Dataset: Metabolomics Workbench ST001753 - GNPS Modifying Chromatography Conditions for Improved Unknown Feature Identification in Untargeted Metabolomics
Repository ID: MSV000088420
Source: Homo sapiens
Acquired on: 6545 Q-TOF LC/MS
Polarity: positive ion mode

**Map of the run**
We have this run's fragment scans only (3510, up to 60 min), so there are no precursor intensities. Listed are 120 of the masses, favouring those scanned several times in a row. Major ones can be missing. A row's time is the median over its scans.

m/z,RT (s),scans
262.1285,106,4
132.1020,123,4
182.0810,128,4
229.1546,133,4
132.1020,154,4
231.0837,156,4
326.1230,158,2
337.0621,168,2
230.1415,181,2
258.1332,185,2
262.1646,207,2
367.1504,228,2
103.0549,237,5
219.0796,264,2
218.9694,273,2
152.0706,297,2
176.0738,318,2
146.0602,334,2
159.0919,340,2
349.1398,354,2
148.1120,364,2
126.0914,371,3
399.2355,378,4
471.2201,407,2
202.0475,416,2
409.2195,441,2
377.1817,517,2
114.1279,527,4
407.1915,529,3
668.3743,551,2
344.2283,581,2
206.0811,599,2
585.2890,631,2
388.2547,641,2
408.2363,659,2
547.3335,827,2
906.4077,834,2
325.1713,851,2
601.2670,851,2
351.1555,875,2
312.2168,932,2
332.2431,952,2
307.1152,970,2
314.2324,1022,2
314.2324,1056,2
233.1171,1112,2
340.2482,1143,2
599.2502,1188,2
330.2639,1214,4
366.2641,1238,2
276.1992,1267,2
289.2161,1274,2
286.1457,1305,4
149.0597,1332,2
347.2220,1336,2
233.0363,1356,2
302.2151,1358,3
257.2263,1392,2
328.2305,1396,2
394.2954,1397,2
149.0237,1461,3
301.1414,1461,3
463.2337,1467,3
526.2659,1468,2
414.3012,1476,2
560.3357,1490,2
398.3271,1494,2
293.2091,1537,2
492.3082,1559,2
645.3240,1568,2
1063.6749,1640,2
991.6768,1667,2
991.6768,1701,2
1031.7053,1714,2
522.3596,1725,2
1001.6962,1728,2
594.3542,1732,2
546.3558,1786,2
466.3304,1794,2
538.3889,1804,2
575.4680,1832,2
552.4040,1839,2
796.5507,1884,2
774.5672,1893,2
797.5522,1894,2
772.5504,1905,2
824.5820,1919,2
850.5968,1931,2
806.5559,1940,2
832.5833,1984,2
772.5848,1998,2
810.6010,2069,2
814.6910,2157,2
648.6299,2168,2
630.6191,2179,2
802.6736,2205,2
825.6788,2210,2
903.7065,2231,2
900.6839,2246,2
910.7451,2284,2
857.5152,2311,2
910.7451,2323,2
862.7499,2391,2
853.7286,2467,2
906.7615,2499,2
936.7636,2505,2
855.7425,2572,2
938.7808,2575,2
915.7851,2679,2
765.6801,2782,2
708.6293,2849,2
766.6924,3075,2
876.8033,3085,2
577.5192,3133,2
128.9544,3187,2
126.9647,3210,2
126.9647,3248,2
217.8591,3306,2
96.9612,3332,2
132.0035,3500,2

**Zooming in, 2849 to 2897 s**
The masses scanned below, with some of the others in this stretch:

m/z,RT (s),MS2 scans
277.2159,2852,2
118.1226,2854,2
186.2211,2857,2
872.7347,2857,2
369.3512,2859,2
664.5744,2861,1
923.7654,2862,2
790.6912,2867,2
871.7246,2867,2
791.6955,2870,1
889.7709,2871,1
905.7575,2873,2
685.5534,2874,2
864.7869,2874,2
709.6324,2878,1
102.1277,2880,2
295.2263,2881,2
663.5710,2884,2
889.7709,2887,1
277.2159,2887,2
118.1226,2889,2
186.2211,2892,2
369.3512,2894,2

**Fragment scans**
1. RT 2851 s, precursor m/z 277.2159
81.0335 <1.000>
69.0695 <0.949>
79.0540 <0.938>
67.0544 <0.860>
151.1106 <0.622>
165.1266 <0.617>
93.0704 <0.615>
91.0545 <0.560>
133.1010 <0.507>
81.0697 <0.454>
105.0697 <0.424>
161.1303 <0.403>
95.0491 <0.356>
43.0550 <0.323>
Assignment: The ion is C18H29O2+.
Peak assignments: 165.1266: C11H17O+ | 151.1106: C10H15O+ | 133.1010: C10H13+ | 105.0697: C8H9+ | 95.0491: C6H7O+ | 93.0704: C7H9+ | 91.0545: C7H7+ | 81.0697: C6H9+ | 81.0335: C5H5O+ | 79.0540: C6H7+ | 69.0695: C5H9+ | 67.0544: C5H7+ | 43.0550: C3H7+

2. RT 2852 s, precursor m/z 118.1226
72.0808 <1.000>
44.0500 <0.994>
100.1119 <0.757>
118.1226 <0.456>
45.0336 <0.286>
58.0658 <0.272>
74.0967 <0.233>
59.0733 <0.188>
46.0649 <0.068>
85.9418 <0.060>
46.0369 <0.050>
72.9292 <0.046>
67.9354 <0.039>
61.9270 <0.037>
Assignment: [M+H]+ of N,N-Diethylethanolamine (C6H15NO); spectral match. CCN(CC)CCO. Compound class: Organic nitrogen compounds > Organonitrogen compounds.
Peak assignments: 118.1226: precursor | 100.1119: C6H14N+ (H2O lost) | 74.0967: C4H12N+ (C2H4O lost) | 72.0808: C4H10N+ (C2H6O lost) | 58.0658: C3H8N+ (C3H8O lost) | 46.0649: C2H8N+ (C4H8O lost) | 45.0336: C2H5O+ (C4H11N lost) | 44.0500: C2H6N+ (C4H10O lost)

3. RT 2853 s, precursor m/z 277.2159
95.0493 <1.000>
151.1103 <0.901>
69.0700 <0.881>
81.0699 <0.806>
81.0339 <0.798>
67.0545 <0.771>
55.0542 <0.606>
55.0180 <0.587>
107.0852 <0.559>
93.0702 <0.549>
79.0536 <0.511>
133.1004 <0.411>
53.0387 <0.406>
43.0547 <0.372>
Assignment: The ion is C18H29O2+.
Peak assignments: 133.1004: C10H13+ | 107.0852: C8H11+ | 95.0493: C6H7O+ | 93.0702: C7H9+ | 81.0699: C6H9+ | 81.0339: C5H5O+ | 79.0536: C6H7+ | 69.0700: C5H9+ | 67.0545: C5H7+ | 55.0542: C4H7+ | 55.0180: C3H3O+ | 53.0387: C4H5+ | 43.0547: C3H7+

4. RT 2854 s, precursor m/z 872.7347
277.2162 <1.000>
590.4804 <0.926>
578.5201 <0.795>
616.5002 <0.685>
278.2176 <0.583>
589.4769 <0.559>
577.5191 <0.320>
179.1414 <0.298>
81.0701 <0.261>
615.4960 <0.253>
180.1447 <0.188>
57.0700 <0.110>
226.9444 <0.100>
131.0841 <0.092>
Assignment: Fragments with one fitting formula: 81.0701 C6H9+, 57.0700 C4H9+.

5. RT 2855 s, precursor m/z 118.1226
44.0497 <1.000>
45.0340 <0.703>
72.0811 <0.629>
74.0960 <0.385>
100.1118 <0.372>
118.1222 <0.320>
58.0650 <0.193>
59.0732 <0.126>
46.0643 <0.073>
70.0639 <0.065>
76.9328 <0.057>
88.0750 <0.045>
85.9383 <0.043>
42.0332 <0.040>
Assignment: C6H15NO, seen as [M+H]+. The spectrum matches N,N-Diethylethanolamine, CCN(CC)CCO (MSI level 2).
Peak assignments: 118.1222: precursor | 100.1118: C6H14N+ (H2O lost) | 74.0960: C4H12N+ (C2H4O lost) | 72.0811: C4H10N+ (C2H6O lost) | 58.0650: C3H8N+ (C3H8O lost) | 46.0643: C2H8N+ (C4H8O lost) | 45.0340: C2H5O+ (C4H11N lost) | 44.0497: C2H6N+ (C4H10O lost)

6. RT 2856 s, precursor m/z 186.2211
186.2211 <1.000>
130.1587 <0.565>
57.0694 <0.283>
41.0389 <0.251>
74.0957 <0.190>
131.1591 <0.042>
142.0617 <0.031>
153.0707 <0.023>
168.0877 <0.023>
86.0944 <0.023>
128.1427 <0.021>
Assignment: The ion is C12H28N+. Class: Organonitrogen compounds.
Peak assignments: 186.2211: precursor | 130.1587: C8H20N+ (C4H8 lost) | 74.0957: C4H12N+ | 57.0694: C4H9+ | 41.0389: C3H5+

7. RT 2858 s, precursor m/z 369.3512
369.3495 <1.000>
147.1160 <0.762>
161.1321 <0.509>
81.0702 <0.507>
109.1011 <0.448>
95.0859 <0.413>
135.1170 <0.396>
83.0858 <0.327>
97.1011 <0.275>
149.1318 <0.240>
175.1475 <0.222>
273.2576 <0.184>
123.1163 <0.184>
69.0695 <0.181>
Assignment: The ion is C27H45+. Class: Steroids and steroid derivatives.
Peak assignments: 369.3495: precursor | 273.2576: C20H33+ (C7H12 lost) | 175.1475: C13H19+ | 161.1321: C12H17+ | 149.1318: C11H17+ | 147.1160: C11H15+ | 135.1170: C10H15+ | 123.1163: C9H15+ | 109.1011: C8H13+ | 97.1011: C7H13+ | 95.0859: C7H11+ | 83.0858: C6H11+ | 81.0702: C6H9+ | 69.0695: C5H9+

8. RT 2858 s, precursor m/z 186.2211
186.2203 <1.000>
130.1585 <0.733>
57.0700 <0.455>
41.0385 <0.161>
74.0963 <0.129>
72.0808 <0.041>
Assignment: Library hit: Tributylamine; C12H27N; [M+H]+; C(C)CCN(CCCC)CCCC.
Peak assignments: 186.2203: precursor | 130.1585: C8H20N+ (C4H8 lost) | 74.0963: C4H12N+ | 72.0808: C4H10N+ | 57.0700: C4H9+

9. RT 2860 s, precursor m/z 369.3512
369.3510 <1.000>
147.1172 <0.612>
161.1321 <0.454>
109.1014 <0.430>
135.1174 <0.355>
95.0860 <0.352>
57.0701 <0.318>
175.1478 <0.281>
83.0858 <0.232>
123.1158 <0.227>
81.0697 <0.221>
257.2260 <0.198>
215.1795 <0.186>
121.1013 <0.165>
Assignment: The ion is C27H45+. Class: Steroids and steroid derivatives.
Peak assignments: 369.3510: precursor | 257.2260: C19H29+ | 215.1795: C16H23+ | 175.1478: C13H19+ | 161.1321: C12H17+ | 147.1172: C11H15+ | 135.1174: C10H15+ | 123.1158: C9H15+ | 121.1013: C9H13+ | 109.1014: C8H13+ | 95.0860: C7H11+ | 83.0858: C6H11+ | 81.0697: C6H9+ | 57.0701: C4H9+

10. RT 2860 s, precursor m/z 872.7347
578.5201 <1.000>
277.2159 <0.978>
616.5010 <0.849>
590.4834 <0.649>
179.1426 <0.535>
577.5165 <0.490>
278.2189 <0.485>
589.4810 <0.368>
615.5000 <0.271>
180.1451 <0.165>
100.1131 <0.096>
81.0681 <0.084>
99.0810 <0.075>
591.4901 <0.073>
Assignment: Fragments with one fitting formula: 99.0810 C6H11O+.

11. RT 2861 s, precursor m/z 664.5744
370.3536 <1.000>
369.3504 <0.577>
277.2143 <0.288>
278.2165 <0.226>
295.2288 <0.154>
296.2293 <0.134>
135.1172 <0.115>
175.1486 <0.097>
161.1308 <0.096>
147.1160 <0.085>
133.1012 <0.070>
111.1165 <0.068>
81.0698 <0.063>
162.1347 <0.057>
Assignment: Fragments with one fitting formula: 147.1160 C11H15+, 135.1172 C10H15+, 133.1012 C10H13+, 111.1165 C8H15+, 81.0698 C6H9+.

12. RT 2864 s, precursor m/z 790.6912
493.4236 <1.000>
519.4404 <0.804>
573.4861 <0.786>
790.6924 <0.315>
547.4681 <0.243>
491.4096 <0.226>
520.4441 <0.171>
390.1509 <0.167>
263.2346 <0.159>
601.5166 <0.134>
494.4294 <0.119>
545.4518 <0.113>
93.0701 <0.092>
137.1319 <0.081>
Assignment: Lipid: TG 46:3 (C49H88O6, [M+NH4]+).
Peak assignments: 790.6924: precursor | 601.5166: C39H69O4+ | 573.4861: C37H65O4+ | 547.4681: C35H63O4+ | 545.4518: C35H61O4+ | 519.4404: C33H59O4+ | 493.4236: C31H57O4+ | 491.4096: C31H55O4+ | 137.1319: C10H17+ | 93.0701: C7H9+

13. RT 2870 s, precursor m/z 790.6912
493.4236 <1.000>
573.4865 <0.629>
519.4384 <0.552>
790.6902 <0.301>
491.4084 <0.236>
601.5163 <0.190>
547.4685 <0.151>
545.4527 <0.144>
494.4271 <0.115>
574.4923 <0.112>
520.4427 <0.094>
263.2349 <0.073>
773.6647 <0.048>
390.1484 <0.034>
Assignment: [M+NH4]+ of TG 46:3, C49H88O6 (rule-based lipid annotation).
Peak assignments: 790.6902: precursor | 773.6647: C49H89O6+ (NH3 lost) | 601.5163: C39H69O4+ | 573.4865: C37H65O4+ | 547.4685: C35H63O4+ | 545.4527: C35H61O4+ | 519.4384: C33H59O4+ | 493.4236: C31H57O4+ | 491.4084: C31H55O4+ | 263.2349: C18H31O+

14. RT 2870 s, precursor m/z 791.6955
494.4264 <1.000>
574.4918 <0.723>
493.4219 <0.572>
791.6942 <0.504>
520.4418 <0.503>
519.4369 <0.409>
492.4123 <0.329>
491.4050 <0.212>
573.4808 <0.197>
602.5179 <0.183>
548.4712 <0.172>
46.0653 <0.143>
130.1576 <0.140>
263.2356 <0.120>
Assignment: The ion is C49H92NO6+. What was isolated is the M+1 isotope of that ion.

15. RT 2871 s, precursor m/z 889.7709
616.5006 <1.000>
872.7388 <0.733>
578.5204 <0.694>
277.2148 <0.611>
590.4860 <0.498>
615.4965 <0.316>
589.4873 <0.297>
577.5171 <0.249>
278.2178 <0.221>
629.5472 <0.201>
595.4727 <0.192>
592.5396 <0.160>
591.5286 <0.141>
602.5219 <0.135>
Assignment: Losses from the precursor: NH3 to 872.7388.

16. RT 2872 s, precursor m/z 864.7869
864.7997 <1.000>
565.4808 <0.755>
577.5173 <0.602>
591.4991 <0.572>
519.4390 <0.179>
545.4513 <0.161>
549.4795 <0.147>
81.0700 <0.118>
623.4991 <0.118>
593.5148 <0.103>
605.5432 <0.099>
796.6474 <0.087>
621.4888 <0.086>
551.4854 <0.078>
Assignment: Fragments with one fitting formula: 81.0700 C6H9+.

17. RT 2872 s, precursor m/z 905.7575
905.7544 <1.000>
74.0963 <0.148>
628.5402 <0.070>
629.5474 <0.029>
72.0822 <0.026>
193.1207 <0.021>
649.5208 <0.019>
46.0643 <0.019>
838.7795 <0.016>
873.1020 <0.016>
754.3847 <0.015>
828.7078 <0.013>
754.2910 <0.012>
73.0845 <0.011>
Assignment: Fragments with one fitting formula: 74.0963 C4H12N+, 46.0643 C2H8N+.

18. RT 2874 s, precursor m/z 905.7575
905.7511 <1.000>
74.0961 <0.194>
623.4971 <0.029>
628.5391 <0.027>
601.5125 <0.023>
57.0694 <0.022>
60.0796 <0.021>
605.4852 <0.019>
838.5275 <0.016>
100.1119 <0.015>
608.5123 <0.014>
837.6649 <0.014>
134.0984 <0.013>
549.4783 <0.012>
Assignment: Fragments with one fitting formula: 100.1119 C6H14N+, 74.0961 C4H12N+, 57.0694 C4H9+.

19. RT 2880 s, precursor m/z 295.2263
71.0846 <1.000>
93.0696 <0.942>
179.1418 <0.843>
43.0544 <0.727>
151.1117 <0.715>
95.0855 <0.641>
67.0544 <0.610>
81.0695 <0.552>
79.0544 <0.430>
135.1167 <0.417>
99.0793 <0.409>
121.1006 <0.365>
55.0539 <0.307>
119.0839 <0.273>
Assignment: FA 18:3;O, C18H30O3, [M+H]+ (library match). Belongs to fatty acid.
Peak assignments: 179.1418: C12H19O+ | 151.1117: C10H15O+ | 135.1167: C10H15+ | 121.1006: C9H13+ | 99.0793: C6H11O+ | 95.0855: C7H11+ | 93.0696: C7H9+ | 81.0695: C6H9+ | 79.0544: C6H7+ | 71.0846: C5H11+ | 67.0544: C5H7+ | 55.0539: C4H7+

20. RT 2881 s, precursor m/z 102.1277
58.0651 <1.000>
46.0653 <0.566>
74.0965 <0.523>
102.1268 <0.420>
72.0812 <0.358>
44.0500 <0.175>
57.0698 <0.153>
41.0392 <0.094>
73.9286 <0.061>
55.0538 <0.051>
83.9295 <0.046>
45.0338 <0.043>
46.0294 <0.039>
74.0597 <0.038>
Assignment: [M+H]+ of C6H15N, probably Triethylamine, CCN(CC)CC.
Peak assignments: 102.1268: precursor | 74.0965: C4H12N+ (C2H4 lost) | 72.0812: C4H10N+ (C2H6 lost) | 58.0651: C3H8N+ (C3H8 lost) | 57.0698: C4H9+ (C2H7N lost) | 55.0538: C4H7+ | 46.0653: C2H8N+ (C4H8 lost) | 44.0500: C2H6N+ (C4H10 lost) | 41.0392: C3H5+
Candidates for C6H15N [M+H]+, with the chance of each: Triethylamine, CCN(CC)CC, p=80% | none of these, p=20%

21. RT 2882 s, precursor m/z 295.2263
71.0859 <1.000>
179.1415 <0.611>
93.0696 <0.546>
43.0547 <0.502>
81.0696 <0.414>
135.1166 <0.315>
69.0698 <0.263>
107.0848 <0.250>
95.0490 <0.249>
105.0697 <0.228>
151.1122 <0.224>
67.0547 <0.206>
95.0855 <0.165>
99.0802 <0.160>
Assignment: C18H30O3, seen as [M+H]+: FA 18:3;O. Class: fatty acid.
Peak assignments: 151.1122: C10H15O+ | 135.1166: C10H15+ | 107.0848: C8H11+ | 105.0697: C8H9+ | 99.0802: C6H11O+ | 95.0855: C7H11+ | 95.0490: C6H7O+ | 93.0696: C7H9+ | 81.0696: C6H9+ | 71.0859: C5H11+ | 69.0698: C5H9+ | 67.0547: C5H7+

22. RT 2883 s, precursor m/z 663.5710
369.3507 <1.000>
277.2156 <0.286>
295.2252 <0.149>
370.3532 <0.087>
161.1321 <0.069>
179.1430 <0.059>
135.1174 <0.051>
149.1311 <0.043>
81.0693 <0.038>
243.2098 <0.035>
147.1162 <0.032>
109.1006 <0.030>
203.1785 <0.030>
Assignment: Ion C45H75O3+, likely [M+H]+ of C45H74O3; structure open. Class: Steroids and steroid derivatives.
Peak assignments: 369.3507: C27H45+ | 295.2252: C18H31O3+ | 277.2156: C18H29O2+ | 179.1430: C12H19O+ | 161.1321: C12H17+ | 135.1174: C10H15+
Candidates for C45H74O3 [M+H]+, with the chance of each: CCCCCc1oc(CCCCCCC(=O)OC2CCC3(C)C(=CCC4C3CCC3(C)C(C(C)CCCC(C)C)CCC43)C2)c(C)c1C, p=14% | none of these, p=86%

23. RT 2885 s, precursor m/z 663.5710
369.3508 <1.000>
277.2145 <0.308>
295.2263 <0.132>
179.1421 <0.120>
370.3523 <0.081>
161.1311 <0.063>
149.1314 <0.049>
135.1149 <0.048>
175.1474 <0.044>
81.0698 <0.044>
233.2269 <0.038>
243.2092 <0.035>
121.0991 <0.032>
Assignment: Ion C45H75O3+, likely [M+H]+ of C45H74O3; structure open. Class: Steroids and steroid derivatives.
Peak assignments: 369.3508: C27H45+ | 295.2263: C18H31O3+ | 277.2145: C18H29O2+ | 179.1421: C12H19O+ | 175.1474: C13H19+ | 149.1314: C11H17+ | 81.0698: C6H9+
Candidates for C45H74O3 [M+H]+, with the chance of each: CCCCCc1oc(CCCCCCC(=O)OC2CCC3(C)C(=CCC4C3CCC3(C)C(C(C)CCCC(C)C)CCC43)C2)c(C)c1C, p=14% | none of these, p=86%

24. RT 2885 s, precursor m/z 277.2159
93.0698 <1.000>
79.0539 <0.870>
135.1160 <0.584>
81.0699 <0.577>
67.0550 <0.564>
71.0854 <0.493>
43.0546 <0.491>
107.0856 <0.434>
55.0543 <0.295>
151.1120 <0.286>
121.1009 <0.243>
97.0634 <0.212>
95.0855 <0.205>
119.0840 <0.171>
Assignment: The ion is C18H29O2+. Class: Fatty Acyls.
Peak assignments: 151.1120: C10H15O+ | 135.1160: C10H15+ | 121.1009: C9H13+ | 107.0856: C8H11+ | 95.0855: C7H11+ | 93.0698: C7H9+ | 81.0699: C6H9+ | 79.0539: C6H7+ | 71.0854: C5H11+ | 67.0550: C5H7+ | 55.0543: C4H7+ | 43.0546: C3H7+

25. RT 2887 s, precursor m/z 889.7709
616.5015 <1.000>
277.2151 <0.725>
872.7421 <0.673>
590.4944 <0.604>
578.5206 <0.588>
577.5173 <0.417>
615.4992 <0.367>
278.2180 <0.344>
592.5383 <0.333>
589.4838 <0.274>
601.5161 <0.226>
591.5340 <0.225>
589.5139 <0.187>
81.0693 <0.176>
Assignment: Losses from the precursor: NH3 to 872.7421. Fragments with one fitting formula: 81.0693 C6H9+.

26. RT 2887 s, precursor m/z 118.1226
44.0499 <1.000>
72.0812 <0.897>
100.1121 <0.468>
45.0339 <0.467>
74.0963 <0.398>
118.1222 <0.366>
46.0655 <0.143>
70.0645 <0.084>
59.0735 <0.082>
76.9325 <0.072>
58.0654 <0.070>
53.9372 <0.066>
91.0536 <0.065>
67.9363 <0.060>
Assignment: Neutral formula C6H15NO ([M+H]+); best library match N,N-Diethylethanolamine, SMILES CCN(CC)CCO. (Organic nitrogen compounds / Organonitrogen compounds).
Peak assignments: 118.1222: precursor | 100.1121: C6H14N+ (H2O lost) | 74.0963: C4H12N+ (C2H4O lost) | 72.0812: C4H10N+ (C2H6O lost) | 70.0645: C4H8N+ | 58.0654: C3H8N+ (C3H8O lost) | 46.0655: C2H8N+ (C4H8O lost) | 45.0339: C2H5O+ (C4H11N lost) | 44.0499: C2H6N+ (C4H10O lost)

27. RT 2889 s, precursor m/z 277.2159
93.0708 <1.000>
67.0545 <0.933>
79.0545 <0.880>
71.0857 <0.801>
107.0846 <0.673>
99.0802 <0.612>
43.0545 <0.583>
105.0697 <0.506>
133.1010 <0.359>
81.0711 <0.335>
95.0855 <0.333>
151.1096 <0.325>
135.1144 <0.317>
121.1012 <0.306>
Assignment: The ion is C18H29O2+.
Peak assignments: 133.1010: C10H13+ | 121.1012: C9H13+ | 107.0846: C8H11+ | 105.0697: C8H9+ | 99.0802: C6H11O+ | 95.0855: C7H11+ | 79.0545: C6H7+ | 71.0857: C5H11+ | 67.0545: C5H7+ | 43.0545: C3H7+

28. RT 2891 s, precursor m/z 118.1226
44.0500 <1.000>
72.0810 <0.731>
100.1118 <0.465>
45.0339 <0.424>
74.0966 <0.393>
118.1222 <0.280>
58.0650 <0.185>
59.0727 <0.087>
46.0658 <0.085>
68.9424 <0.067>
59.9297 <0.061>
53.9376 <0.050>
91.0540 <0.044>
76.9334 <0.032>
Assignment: Neutral formula C6H15NO ([M+H]+); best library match N,N-Diethylethanolamine, SMILES C(CO)N(CC)CC. (Organic nitrogen compounds > Organonitrogen compounds).
Peak assignments: 118.1222: precursor | 100.1118: C6H14N+ (H2O lost) | 74.0966: C4H12N+ (C2H4O lost) | 72.0810: C4H10N+ (C2H6O lost) | 58.0650: C3H8N+ (C3H8O lost) | 46.0658: C2H8N+ (C4H8O lost) | 45.0339: C2H5O+ (C4H11N lost) | 44.0500: C2H6N+ (C4H10O lost)

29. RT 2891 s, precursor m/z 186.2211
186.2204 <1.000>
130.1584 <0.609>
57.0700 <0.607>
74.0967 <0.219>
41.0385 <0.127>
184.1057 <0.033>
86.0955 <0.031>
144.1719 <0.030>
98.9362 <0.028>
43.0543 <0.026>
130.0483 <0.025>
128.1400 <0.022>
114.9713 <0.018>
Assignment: The ion is C12H28N+.
Peak assignments: 186.2204: precursor | 130.1584: C8H20N+ (C4H8 lost) | 86.0955: C5H12N+ | 74.0967: C4H12N+ | 57.0700: C4H9+ | 43.0543: C3H7+ | 41.0385: C3H5+

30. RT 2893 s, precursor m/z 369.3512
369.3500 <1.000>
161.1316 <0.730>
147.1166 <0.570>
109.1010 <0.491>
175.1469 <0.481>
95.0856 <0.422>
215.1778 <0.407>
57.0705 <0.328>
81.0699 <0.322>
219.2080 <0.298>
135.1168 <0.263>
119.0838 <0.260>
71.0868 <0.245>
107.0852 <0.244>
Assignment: The ion is C27H45+. Class: Steroids and steroid derivatives.
Peak assignments: 369.3500: precursor | 215.1778: C16H23+ | 175.1469: C13H19+ | 161.1316: C12H17+ | 147.1166: C11H15+ | 135.1168: C10H15+ | 109.1010: C8H13+ | 107.0852: C8H11+ | 95.0856: C7H11+ | 81.0699: C6H9+ | 57.0705: C4H9+

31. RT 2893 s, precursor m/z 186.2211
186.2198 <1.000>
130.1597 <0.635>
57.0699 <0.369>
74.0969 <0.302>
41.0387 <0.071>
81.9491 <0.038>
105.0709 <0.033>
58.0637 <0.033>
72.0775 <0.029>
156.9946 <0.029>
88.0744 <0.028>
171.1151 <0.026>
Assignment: The ion is C12H28N+.
Peak assignments: 186.2198: precursor | 130.1597: C8H20N+ (C4H8 lost) | 74.0969: C4H12N+ | 57.0699: C4H9+ | 41.0387: C3H5+

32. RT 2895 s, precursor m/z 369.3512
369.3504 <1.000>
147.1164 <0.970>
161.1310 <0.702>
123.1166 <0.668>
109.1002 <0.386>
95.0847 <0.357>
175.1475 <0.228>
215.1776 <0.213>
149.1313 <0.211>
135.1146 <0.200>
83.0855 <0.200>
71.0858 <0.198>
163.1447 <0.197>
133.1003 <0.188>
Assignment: Tentatively 5-beta-cholestan-3-beta,6-beta-diol, CC(C)CCCC(C)C1CCC2C3CC(O)C4CC(O)CCC4(C)C3CCC12C or a related isomer (C27H48O2, [M+H-2H2O]+). Class: Steroids and steroid derivatives.
Peak assignments: 369.3504: precursor | 215.1776: C16H23+ | 175.1475: C13H19+ | 149.1313: C11H17+ | 147.1164: C11H15+ | 133.1003: C10H13+ | 123.1166: C9H15+ | 109.1002: C8H13+ | 95.0847: C7H11+ | 83.0855: C6H11+ | 71.0858: C5H11+

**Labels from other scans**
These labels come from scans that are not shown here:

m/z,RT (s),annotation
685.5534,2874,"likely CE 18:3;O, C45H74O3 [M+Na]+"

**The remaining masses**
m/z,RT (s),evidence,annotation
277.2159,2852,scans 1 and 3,C18H29O2+
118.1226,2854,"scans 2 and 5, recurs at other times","putatively N,N-Diethylethanolamine, C6H15NO [M+H]+, usually a lab contaminant (perhaps background, or a peak's tail)"
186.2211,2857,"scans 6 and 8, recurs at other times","putatively Tributylamine, C12H27N [M+H]+, usually a lab contaminant (perhaps background, or a peak's tail)"
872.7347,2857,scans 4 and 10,unknown
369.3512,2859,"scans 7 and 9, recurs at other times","C27H45+ (perhaps background, or a peak's tail)"
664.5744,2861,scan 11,unknown
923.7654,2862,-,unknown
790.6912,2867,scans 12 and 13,"TG 46:3, C49H88O6 [M+NH4]+"
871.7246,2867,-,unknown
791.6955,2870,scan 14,perhaps an isotope peak of C49H92NO6+
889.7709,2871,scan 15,unknown
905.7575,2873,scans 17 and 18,unknown
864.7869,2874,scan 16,unknown
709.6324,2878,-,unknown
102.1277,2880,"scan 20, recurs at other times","likely Triethylamine, C6H15N [M+H]+, usually a lab contaminant (perhaps background, or a peak's tail)"
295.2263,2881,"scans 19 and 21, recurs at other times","putatively FA 18:3;O, C18H30O3 [M+H]+ (perhaps background, or a peak's tail)"
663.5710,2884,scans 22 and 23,probably C45H74O3 [M+H]+
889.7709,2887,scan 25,unknown
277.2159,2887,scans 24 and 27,C18H29O2+
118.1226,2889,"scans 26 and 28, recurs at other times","putatively N,N-Diethylethanolamine, C6H15NO [M+H]+, usually a lab contaminant (perhaps background, or a peak's tail)"
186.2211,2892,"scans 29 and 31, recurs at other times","C12H28N+ (perhaps background, or a peak's tail)"
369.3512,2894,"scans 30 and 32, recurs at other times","tentatively 5-beta-cholestan-3-beta,6-beta-diol or an isomer, C27H48O2 [M+H-2H2O]+ (perhaps background, or a peak's tail)"